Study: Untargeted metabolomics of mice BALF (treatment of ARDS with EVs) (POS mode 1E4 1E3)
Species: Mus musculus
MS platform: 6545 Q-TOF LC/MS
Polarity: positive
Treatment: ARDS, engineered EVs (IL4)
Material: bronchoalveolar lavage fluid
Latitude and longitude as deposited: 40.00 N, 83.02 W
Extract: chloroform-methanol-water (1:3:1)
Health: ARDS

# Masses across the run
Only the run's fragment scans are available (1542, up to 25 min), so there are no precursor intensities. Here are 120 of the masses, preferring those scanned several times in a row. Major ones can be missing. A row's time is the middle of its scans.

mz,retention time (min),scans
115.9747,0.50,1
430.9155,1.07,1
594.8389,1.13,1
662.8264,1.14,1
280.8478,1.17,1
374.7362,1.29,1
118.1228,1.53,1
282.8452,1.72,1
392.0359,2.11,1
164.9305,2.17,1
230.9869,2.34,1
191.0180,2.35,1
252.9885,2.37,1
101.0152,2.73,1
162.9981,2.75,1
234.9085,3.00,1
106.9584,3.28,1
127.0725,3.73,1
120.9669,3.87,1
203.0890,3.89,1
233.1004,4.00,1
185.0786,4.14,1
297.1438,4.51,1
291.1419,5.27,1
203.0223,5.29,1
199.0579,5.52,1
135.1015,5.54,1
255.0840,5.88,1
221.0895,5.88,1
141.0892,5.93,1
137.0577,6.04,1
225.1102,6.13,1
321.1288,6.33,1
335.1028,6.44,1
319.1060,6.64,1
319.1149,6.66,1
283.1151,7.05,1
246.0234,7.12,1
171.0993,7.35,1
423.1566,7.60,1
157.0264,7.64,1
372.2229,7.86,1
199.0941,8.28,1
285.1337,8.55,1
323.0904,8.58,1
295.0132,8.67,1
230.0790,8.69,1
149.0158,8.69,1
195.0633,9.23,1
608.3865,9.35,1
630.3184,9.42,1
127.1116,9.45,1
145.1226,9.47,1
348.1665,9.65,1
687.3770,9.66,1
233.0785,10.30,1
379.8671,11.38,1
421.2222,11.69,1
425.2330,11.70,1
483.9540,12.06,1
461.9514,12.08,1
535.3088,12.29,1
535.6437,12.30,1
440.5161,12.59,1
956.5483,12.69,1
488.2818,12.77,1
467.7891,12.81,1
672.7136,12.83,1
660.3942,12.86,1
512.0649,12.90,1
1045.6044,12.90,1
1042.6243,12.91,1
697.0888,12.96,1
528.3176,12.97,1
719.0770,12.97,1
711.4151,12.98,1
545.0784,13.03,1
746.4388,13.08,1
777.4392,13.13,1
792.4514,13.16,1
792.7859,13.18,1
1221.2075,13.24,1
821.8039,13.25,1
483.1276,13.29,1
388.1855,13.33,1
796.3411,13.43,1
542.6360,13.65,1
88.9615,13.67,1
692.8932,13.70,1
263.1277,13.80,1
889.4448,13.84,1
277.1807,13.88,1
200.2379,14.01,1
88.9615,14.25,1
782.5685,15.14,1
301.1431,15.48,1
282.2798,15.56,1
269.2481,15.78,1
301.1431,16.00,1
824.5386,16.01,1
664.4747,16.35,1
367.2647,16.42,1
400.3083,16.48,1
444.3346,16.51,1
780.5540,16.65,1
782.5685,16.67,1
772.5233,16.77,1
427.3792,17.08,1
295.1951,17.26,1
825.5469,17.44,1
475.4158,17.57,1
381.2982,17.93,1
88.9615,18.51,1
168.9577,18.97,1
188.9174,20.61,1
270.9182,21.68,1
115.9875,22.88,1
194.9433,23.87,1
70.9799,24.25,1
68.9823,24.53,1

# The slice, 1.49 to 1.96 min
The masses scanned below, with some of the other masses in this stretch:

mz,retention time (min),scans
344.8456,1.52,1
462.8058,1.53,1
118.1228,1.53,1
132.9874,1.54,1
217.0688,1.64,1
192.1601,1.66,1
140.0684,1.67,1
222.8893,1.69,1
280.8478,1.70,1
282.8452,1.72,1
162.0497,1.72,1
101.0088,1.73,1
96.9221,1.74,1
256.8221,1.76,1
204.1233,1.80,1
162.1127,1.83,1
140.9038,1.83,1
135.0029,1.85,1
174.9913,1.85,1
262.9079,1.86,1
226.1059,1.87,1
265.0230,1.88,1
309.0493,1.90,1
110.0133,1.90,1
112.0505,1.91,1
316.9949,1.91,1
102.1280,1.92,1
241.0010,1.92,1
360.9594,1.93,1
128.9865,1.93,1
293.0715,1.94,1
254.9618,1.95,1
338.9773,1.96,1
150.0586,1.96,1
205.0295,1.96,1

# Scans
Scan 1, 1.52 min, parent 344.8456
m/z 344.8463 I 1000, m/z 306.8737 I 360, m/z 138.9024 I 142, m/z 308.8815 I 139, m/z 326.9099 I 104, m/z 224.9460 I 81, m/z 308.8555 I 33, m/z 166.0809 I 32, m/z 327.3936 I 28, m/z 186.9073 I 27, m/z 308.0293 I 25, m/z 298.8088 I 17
Reads as inorganic or metal-containing ion. Estimated probability 0.65.

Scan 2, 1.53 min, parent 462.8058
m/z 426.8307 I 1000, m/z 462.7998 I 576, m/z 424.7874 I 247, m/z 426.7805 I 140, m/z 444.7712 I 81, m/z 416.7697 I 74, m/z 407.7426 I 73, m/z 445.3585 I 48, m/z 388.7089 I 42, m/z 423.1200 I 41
Reads as inorganic or metal-containing ion. Estimated probability 0.80.

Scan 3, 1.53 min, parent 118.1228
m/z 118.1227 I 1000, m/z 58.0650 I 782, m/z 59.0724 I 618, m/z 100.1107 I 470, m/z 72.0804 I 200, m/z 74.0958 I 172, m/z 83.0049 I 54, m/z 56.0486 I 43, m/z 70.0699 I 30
Likely N,N-Diethylethanolamine, CCN(CC)CCO (C6H15NO, [M+H]+). Estimated probability 0.85.
Chance of each structure for C6H15NO [M+H]+: N,N-Diethylethanolamine, CCN(CC)CCO: 0.85 | something else: 0.15
Assigned peaks: 118.1227 = C6H16NO+ precursor | 74.0958 = C4H12N+ | 72.0804 = C4H10N+ | 58.0650 = C3H8N+ | 56.0486 = C3H6N+

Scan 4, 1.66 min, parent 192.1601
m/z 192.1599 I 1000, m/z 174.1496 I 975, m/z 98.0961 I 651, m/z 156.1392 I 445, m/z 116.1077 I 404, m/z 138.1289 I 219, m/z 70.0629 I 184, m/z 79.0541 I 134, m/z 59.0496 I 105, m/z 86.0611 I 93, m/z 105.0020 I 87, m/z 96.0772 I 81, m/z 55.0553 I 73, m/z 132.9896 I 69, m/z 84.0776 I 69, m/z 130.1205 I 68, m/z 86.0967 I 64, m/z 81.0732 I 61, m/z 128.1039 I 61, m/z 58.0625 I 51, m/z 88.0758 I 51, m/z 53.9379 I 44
Likely Triisopropanolamine, CC(O)CN(CC(C)O)CC(C)O (C9H21NO3, [M+H]+). Estimated probability 0.86.
Chance of each structure for C9H21NO3 [M+H]+: Triisopropanolamine, CC(O)CN(CC(C)O)CC(C)O: 0.86 | something else: 0.14
Assigned peaks: 192.1599 = C9H22NO3+ precursor | 174.1496 = C9H20NO2+ | 156.1392 = C9H18NO+ | 116.1077 = C6H14NO+ | 98.0961 = C6H12N+ | 88.0758 = C4H10NO+ | 86.0967 = C5H12N+ | 86.0611 = C4H8NO+ | 79.0541 = C6H7+ | 59.0496 = C3H7O+

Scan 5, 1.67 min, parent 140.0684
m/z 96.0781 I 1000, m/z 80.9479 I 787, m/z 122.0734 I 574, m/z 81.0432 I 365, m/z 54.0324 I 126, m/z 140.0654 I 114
Tentative composition C5H11NNaO2+.

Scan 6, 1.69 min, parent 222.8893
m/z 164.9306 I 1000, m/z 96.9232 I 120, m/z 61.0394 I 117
Reads as inorganic or metal-containing ion. A better scan would help confirm this. Estimated probability 0.78.

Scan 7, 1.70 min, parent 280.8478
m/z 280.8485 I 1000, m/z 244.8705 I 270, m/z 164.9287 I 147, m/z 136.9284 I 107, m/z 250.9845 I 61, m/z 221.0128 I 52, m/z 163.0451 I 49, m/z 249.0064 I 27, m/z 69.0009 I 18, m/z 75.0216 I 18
Reads as inorganic or metal-containing ion. Estimated probability 0.65.

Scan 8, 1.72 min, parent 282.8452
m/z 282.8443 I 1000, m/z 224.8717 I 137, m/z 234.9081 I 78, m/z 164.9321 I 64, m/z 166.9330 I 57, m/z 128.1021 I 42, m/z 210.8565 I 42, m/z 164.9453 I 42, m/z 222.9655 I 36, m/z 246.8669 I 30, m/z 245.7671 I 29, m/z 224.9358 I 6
Reads as inorganic or metal-containing ion. Estimated probability 0.65.

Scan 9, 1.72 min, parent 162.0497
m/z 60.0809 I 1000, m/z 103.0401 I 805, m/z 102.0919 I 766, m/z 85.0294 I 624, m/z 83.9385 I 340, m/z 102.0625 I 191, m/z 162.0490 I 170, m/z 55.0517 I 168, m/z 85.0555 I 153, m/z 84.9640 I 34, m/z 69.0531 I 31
No confident match or formula.

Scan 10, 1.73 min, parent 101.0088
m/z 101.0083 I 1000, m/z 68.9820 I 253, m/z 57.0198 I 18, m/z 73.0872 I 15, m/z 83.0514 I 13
Reads as inorganic or metal-containing ion. A better scan would help confirm this. Estimated probability 0.78.

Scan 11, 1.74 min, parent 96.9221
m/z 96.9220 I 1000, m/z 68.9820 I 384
Reads as inorganic or metal-containing ion. Estimated probability 0.80.

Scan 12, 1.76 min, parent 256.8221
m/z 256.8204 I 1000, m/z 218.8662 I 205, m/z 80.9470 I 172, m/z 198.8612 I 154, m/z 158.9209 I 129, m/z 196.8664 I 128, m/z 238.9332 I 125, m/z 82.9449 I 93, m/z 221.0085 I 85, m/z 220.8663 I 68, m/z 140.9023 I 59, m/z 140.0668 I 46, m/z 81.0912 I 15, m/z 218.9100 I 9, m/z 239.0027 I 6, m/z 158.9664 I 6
Reads as inorganic or metal-containing ion. A better scan would help confirm this. Estimated probability 0.65.

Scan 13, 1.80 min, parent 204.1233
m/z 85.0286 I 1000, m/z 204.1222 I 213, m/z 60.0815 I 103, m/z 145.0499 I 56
Ion formula C9H18NO4+; adduct and structure open. Estimated probability 1.00. Likely class: Carboxylic acids and derivatives.
Assigned peaks: 204.1222 = C9H18NO4+ precursor | 145.0499 = C6H9O4+ | 85.0286 = C4H5O2+ | 60.0815 = C3H10N+

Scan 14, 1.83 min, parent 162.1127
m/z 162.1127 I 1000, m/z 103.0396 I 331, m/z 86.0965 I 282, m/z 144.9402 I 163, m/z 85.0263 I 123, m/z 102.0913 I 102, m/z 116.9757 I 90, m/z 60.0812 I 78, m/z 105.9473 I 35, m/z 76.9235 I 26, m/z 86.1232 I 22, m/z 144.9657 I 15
Ion formula C7H16NO3+; adduct and structure open. Estimated probability 1.00.
Assigned peaks: 162.1127 = C7H16NO3+ precursor | 103.0396 = C4H7O3+ | 102.0913 = C5H12NO+ | 86.0965 = C5H12N+ | 60.0812 = C3H10N+

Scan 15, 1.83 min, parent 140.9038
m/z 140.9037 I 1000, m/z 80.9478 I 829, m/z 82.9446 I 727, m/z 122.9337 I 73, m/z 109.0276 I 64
Ion formula CHCl3Na+; adduct and structure open.

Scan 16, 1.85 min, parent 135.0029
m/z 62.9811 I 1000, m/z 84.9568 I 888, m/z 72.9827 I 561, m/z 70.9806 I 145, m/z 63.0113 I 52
Reads as inorganic or metal-containing ion. Estimated probability 0.65.

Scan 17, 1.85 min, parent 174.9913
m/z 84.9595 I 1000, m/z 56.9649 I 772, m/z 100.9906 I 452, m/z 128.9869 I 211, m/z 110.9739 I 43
Reads as calcium adduct ion (CaC4H7O5+). Estimated probability 0.93.

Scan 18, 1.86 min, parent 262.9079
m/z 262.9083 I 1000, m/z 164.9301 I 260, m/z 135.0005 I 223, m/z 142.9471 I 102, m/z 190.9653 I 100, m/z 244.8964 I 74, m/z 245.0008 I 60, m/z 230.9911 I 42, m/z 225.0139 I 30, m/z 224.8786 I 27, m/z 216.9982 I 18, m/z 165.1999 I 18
Reads as inorganic or metal-containing ion. A better scan would help confirm this. Estimated probability 0.78.

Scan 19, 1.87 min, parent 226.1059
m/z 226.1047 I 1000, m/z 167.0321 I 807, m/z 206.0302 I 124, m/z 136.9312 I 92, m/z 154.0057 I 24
Likely Acetylcarnitine, CC(=O)OC(CC(=O)O)C[N+](C)(C)C (C9H17NO4, [M+Na]+). Another ion of the same compound would help confirm this. Estimated probability 0.75.
Assigned peaks: 226.1047 = C9H17NNaO4+ precursor | 167.0321 = C6H8NaO4+

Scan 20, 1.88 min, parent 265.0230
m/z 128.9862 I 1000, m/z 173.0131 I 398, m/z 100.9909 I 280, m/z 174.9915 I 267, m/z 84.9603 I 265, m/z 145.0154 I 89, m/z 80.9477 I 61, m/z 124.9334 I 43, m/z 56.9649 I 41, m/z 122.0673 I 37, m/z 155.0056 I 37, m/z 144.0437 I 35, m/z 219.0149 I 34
Reads as calcium adduct ion (CaC7H13O8+). Estimated probability 0.84.

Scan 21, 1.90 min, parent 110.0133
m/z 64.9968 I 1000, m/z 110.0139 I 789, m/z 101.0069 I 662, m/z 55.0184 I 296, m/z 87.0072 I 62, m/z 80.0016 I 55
Unknown.

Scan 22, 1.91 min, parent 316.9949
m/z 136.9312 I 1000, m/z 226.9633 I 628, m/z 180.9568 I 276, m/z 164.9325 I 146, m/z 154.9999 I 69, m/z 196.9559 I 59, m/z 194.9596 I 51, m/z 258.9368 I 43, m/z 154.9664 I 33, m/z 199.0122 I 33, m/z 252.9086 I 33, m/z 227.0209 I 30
Reads as inorganic or metal-containing ion. Estimated probability 0.80.

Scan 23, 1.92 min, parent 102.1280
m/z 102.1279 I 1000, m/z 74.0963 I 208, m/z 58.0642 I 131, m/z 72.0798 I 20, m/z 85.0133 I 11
Likely Triethylamine, CCN(CC)CC (C6H15N, [M+H]+). A better scan would help confirm this. Estimated probability 0.74.
Chance of each structure for C6H15N [M+H]+: Triethylamine, CCN(CC)CC: 0.74 | something else: 0.26
Assigned peaks: 102.1279 = C6H16N+ precursor | 74.0963 = C4H12N+

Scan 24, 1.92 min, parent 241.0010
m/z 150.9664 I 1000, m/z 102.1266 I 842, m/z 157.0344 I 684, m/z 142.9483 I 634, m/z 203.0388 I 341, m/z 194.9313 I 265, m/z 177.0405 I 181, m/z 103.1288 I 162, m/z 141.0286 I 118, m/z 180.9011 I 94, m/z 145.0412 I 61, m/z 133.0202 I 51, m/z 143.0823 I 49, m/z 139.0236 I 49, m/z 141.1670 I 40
Reads as inorganic or metal-containing ion. A better scan would help confirm this. Estimated probability 0.78.

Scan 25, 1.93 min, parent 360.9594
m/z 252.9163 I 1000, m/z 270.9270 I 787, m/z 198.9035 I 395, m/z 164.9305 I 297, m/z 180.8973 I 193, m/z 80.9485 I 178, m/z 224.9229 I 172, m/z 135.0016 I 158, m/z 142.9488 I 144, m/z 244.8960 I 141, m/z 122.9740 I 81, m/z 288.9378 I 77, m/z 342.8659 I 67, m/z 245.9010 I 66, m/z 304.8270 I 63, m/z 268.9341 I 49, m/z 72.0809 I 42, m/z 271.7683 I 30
Reads as inorganic or metal-containing ion. Estimated probability 0.80.

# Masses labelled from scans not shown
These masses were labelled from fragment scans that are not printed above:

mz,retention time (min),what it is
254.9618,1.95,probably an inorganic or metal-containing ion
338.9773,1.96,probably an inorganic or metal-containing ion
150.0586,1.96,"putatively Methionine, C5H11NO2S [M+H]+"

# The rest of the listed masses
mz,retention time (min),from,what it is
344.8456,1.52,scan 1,probably an inorganic or metal-containing ion
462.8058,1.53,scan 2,probably an inorganic or metal-containing ion
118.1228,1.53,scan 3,"likely N,N-Diethylethanolamine, C6H15NO [M+H]+, usually a lab contaminant"
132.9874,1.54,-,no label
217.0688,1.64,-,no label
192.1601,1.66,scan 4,"likely Triisopropanolamine, C9H21NO3 [M+H]+, usually a lab contaminant"
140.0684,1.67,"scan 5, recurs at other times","tentatively C5H11NNaO2+ (perhaps background, or a peak's tail)"
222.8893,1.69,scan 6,probably an inorganic or metal-containing ion
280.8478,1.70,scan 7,probably an inorganic or metal-containing ion
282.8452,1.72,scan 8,probably an inorganic or metal-containing ion
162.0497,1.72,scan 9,no label
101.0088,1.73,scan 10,probably an inorganic or metal-containing ion
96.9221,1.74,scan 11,probably an inorganic or metal-containing ion
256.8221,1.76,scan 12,probably an inorganic or metal-containing ion
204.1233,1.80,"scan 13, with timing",probably [M+H]+ of the molecule that gives 226.1059 (likely Acetylcarnitine)
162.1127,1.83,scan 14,C7H16NO3+
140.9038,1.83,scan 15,probably CHCl3Na+
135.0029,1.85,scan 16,probably an inorganic or metal-containing ion
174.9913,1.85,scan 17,probably a calcium adduct ion
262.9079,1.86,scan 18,probably an inorganic or metal-containing ion
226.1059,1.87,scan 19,"likely Acetylcarnitine, C9H17NO4 [M+Na]+"
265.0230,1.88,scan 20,probably a calcium adduct ion
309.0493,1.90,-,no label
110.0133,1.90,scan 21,no label
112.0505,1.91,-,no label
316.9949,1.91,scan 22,probably an inorganic or metal-containing ion
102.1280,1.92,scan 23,"likely Triethylamine, C6H15N [M+H]+, usually a lab contaminant"
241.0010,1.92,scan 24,probably an inorganic or metal-containing ion
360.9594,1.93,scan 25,probably an inorganic or metal-containing ion
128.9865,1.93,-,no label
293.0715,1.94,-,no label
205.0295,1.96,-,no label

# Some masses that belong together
- At 1.87 min, 2 masses probably come from one molecule, likely Acetylcarnitine (C9H17NO4): 226.1059 [M+Na]+ and 204.1233 [M+H]+.